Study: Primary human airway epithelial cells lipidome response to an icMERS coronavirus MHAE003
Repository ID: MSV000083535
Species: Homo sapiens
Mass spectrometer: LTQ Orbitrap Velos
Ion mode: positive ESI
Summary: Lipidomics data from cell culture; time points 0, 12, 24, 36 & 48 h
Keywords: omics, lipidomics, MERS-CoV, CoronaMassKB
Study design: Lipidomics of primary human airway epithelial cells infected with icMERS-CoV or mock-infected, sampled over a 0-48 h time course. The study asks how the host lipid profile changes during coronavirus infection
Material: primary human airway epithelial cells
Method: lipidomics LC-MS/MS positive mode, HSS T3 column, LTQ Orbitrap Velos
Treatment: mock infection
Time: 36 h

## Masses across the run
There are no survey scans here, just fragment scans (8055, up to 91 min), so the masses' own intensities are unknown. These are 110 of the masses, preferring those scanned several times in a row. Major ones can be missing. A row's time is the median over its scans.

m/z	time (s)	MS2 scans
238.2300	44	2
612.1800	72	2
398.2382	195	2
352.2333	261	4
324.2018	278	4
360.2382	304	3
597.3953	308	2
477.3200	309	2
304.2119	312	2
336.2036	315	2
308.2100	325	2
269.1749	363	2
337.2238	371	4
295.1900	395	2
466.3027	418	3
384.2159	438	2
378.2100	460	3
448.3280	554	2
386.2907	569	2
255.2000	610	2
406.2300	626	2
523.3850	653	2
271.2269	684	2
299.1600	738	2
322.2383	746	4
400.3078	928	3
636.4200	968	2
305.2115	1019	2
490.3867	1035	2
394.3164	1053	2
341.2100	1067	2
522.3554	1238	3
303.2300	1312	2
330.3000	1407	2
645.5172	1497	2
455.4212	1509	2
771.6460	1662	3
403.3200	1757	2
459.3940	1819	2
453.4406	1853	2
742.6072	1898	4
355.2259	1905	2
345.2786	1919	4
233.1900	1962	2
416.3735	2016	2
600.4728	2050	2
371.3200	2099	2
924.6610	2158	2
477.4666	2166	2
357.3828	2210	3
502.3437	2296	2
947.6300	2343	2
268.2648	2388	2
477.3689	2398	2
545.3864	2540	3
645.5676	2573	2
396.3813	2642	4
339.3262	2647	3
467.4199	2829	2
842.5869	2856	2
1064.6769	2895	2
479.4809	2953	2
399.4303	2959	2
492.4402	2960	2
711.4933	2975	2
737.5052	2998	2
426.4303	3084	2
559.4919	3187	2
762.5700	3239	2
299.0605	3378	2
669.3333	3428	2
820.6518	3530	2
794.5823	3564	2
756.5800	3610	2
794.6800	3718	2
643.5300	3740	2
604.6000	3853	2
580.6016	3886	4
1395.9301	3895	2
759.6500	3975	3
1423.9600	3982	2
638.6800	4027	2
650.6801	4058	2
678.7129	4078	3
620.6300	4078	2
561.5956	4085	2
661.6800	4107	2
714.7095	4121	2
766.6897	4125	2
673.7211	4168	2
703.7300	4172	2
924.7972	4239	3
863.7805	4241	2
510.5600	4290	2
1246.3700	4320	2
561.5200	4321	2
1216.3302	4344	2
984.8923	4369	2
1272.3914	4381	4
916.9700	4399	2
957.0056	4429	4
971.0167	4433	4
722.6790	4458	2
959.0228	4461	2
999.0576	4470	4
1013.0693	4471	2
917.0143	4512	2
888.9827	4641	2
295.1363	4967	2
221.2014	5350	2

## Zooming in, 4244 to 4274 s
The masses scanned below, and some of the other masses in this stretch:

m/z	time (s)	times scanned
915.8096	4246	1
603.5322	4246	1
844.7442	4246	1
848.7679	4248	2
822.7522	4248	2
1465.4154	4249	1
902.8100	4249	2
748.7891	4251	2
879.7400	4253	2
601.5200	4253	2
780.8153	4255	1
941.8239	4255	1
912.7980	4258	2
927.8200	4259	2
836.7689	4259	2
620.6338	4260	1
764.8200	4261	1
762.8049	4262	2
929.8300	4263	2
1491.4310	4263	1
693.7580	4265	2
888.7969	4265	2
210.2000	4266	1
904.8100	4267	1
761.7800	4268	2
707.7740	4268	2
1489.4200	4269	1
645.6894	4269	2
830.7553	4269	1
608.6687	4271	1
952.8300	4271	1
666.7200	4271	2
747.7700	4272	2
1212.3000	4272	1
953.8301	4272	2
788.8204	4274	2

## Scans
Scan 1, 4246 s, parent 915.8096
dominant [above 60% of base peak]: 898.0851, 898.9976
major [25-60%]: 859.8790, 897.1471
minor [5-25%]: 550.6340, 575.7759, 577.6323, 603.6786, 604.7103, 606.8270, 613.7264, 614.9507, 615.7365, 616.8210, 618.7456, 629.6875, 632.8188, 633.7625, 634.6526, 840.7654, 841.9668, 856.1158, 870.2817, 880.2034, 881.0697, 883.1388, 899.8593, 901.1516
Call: Best ion formula, uncertain: C57H107N2O6+. This ion alone may not settle the call.

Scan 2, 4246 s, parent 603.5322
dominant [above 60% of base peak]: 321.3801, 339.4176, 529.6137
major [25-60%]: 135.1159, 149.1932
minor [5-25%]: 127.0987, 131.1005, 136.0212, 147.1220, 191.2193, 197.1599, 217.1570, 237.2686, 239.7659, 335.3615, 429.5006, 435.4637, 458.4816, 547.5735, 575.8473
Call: Best ion formula, uncertain: C39H71O4+.

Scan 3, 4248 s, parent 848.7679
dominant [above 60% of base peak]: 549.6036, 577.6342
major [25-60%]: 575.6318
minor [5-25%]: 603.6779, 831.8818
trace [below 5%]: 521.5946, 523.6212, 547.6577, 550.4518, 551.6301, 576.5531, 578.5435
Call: Composition C53H102NO6+; not identified further. This scan alone may not settle the call.

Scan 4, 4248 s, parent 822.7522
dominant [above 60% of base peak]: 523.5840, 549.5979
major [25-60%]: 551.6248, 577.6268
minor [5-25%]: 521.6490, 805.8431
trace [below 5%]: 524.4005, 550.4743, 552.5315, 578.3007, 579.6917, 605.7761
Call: Best ion formula, uncertain: C51H100NO6+. (p = 0.71).
Annotated peaks: m/z 523.5840 C36H75O+ | m/z 549.5979 C38H77O+ | m/z 577.6268 C40H81O+

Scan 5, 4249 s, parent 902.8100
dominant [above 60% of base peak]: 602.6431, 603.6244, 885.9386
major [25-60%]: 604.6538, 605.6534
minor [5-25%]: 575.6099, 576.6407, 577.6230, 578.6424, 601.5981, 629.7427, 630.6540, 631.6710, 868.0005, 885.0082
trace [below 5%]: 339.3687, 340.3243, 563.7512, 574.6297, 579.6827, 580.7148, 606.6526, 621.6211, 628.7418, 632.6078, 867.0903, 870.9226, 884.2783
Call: Best ion formula, uncertain: C57H108NO6+. This scan alone may not settle the call.

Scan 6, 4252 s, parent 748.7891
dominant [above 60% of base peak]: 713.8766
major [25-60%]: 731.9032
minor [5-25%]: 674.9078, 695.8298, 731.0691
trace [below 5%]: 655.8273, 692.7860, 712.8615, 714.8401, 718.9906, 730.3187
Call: Best ion formula, uncertain: C50H102NO2+. This scan alone may not settle the call. Some main peaks are unassigned, so the spectrum may be mixed.

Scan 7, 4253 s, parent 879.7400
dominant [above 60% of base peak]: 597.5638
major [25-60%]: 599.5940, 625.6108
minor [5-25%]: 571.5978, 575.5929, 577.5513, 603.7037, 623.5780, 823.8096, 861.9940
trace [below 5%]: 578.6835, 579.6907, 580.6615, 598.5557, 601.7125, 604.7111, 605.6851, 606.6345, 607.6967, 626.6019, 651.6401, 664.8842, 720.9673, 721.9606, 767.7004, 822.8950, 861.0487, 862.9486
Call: Ion C55H100NaO6+, likely [M+Na]+ of C55H100O6; structure open. This scan alone may not settle the call. (p = 0.91).
Annotated peaks: m/z 597.5638 C41H73O2+ | m/z 599.5940 C38H79O4+ | m/z 623.5780 C43H75O2+ | m/z 625.6108 C40H81O4+

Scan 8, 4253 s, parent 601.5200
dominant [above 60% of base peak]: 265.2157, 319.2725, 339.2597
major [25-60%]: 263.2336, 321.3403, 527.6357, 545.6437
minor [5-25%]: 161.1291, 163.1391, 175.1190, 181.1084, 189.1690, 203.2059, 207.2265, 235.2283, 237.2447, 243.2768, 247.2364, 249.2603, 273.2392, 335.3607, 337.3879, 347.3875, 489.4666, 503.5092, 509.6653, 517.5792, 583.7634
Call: Best ion formula, uncertain: C39H69O4+. This scan alone may not settle the call.

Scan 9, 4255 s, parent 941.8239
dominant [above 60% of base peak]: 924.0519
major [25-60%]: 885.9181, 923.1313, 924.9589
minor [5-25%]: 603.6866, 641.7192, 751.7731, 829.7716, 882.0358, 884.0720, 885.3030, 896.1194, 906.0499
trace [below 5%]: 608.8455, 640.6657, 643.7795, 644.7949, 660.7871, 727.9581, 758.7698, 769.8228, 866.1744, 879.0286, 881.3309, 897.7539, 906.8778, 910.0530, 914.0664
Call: Best ion formula, uncertain: C59H109N2O6+. This ion alone may not settle the call. Some main peaks are unassigned, so the spectrum may be mixed.

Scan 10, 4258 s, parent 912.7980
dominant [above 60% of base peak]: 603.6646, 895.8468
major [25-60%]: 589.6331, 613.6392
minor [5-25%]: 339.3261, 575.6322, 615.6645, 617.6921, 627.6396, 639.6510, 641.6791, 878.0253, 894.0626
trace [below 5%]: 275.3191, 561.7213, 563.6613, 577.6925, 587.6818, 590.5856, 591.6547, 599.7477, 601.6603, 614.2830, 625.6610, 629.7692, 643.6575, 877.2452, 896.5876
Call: Best ion formula, uncertain: C58H106NO6+.

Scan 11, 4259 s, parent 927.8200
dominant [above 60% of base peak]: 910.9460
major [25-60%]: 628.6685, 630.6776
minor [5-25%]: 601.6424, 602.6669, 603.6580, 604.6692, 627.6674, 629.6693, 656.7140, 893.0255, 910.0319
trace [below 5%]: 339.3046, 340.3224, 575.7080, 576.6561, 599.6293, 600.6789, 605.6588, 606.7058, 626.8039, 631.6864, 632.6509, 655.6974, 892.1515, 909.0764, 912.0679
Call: Best ion formula, uncertain: C59H108NO6+. The selected precursor is its M+1 isotope peak.

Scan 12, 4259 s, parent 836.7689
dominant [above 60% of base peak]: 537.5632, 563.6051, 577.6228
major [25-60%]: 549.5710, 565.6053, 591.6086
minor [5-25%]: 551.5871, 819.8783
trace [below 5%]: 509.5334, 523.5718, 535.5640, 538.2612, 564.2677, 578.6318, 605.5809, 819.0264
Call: Composition C52H102NO6+; not identified further. This scan alone may not settle the call.

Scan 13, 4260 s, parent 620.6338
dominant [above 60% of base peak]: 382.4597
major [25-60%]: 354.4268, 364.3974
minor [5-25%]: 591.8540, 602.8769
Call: Best ion formula, uncertain: C41H82NO2+.

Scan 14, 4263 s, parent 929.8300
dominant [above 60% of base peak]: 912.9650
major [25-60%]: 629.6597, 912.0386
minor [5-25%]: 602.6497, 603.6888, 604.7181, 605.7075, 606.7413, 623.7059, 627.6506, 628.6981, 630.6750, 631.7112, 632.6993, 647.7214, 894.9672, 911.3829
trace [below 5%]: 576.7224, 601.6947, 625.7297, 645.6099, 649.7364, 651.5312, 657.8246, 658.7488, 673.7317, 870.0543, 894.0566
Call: Best ion formula, uncertain: C59H110NO6+. The selected precursor is its M+1 isotope peak.

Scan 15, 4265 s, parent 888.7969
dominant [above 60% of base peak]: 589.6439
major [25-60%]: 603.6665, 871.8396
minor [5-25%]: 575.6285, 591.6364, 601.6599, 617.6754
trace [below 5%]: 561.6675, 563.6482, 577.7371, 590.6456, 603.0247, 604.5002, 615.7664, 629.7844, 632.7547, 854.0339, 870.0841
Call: Composition C56H106NO6+; not identified further. This scan alone may not settle the call.

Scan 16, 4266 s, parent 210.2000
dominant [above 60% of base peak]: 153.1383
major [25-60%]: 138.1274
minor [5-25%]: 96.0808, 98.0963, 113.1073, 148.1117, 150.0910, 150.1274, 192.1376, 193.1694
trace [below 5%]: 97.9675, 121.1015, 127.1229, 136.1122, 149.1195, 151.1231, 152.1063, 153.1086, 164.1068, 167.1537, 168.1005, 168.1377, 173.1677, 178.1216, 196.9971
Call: Unknown.

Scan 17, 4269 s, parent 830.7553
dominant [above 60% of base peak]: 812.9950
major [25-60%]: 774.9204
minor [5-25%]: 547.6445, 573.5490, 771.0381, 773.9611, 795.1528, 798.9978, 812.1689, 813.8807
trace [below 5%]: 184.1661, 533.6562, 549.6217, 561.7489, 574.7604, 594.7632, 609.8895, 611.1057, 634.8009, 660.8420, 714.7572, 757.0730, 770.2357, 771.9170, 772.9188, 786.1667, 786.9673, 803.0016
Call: Best ion formula, uncertain: C53H100NO5+. This scan alone may not settle the call.

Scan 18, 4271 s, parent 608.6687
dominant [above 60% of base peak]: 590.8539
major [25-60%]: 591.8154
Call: Reads as inorganic or metal-containing ion. (p = 0.80)

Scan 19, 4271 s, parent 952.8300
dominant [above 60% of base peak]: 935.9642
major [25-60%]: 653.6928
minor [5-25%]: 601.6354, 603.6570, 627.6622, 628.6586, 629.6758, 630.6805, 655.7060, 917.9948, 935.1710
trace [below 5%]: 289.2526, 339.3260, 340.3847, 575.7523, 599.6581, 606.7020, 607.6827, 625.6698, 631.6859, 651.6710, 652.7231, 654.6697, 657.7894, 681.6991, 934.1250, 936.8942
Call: Best ion formula, uncertain: C61H110NO6+.

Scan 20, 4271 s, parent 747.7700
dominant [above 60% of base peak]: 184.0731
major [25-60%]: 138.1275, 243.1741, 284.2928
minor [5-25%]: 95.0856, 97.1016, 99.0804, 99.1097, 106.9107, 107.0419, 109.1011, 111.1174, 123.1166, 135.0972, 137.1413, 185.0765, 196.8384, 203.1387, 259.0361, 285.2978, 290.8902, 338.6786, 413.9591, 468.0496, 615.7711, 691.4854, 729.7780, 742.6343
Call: Fragments with one fitting formula: 138.1275 C9H16N+, 123.1166 C9H15+, 111.1174 C8H15+, 109.1011 C8H13+, 97.1016 C7H13+, 95.0856 C7H11+.

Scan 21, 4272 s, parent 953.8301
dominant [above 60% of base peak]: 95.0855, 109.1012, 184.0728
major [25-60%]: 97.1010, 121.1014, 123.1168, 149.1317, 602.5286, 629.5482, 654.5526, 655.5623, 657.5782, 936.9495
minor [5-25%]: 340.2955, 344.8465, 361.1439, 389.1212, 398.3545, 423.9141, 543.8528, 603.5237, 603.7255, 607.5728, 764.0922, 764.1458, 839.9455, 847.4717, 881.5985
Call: Fragments with one fitting formula: 123.1168 C9H15+, 121.1014 C9H13+, 109.1012 C8H13+, 97.1010 C7H13+, 95.0855 C7H11+.

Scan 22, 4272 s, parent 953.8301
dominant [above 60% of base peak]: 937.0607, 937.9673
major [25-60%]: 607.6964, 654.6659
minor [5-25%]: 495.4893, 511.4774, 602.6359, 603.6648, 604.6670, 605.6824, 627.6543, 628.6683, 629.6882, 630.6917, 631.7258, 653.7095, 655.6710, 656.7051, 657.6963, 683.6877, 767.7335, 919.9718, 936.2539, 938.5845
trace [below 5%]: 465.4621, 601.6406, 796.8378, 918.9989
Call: Best ion formula, uncertain: C61H110NO6+. The selected precursor is its M+1 isotope peak.

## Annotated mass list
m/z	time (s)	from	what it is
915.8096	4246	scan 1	tentatively C57H107N2O6+
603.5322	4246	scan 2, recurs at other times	tentatively C39H71O4+ (perhaps background, or a peak's tail)
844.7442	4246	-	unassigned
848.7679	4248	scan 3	probably C53H102NO6+
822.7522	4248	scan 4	tentatively C51H100NO6+
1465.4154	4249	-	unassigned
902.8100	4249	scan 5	tentatively C57H108NO6+
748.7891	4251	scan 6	tentatively C50H102NO2+ (the spectrum may be mixed)
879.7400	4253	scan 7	probably C55H100O6 [M+Na]+
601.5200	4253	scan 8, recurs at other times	tentatively C39H69O4+ (perhaps background, or a peak's tail)
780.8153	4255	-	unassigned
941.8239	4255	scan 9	tentatively C59H109N2O6+ (the spectrum may be mixed)
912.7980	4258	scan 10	tentatively C58H106NO6+
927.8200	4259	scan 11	perhaps an isotope peak of C59H108NO6+
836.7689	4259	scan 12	probably C52H102NO6+
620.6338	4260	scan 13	tentatively C41H82NO2+
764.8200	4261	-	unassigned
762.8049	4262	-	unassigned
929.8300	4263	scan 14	perhaps an isotope peak of C59H110NO6+
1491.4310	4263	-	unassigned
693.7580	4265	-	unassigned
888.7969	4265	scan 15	probably C56H106NO6+
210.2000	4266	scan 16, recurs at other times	unassigned (perhaps background, or a peak's tail)
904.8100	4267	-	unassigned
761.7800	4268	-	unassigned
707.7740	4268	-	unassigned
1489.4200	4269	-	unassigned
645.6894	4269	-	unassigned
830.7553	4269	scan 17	tentatively C53H100NO5+
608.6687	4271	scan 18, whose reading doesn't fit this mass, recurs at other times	unassigned (perhaps background, or a peak's tail)
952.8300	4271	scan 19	tentatively C61H110NO6+
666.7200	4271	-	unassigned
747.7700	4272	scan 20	unassigned
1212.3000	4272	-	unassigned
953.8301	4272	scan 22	perhaps an isotope peak of C61H110NO6+
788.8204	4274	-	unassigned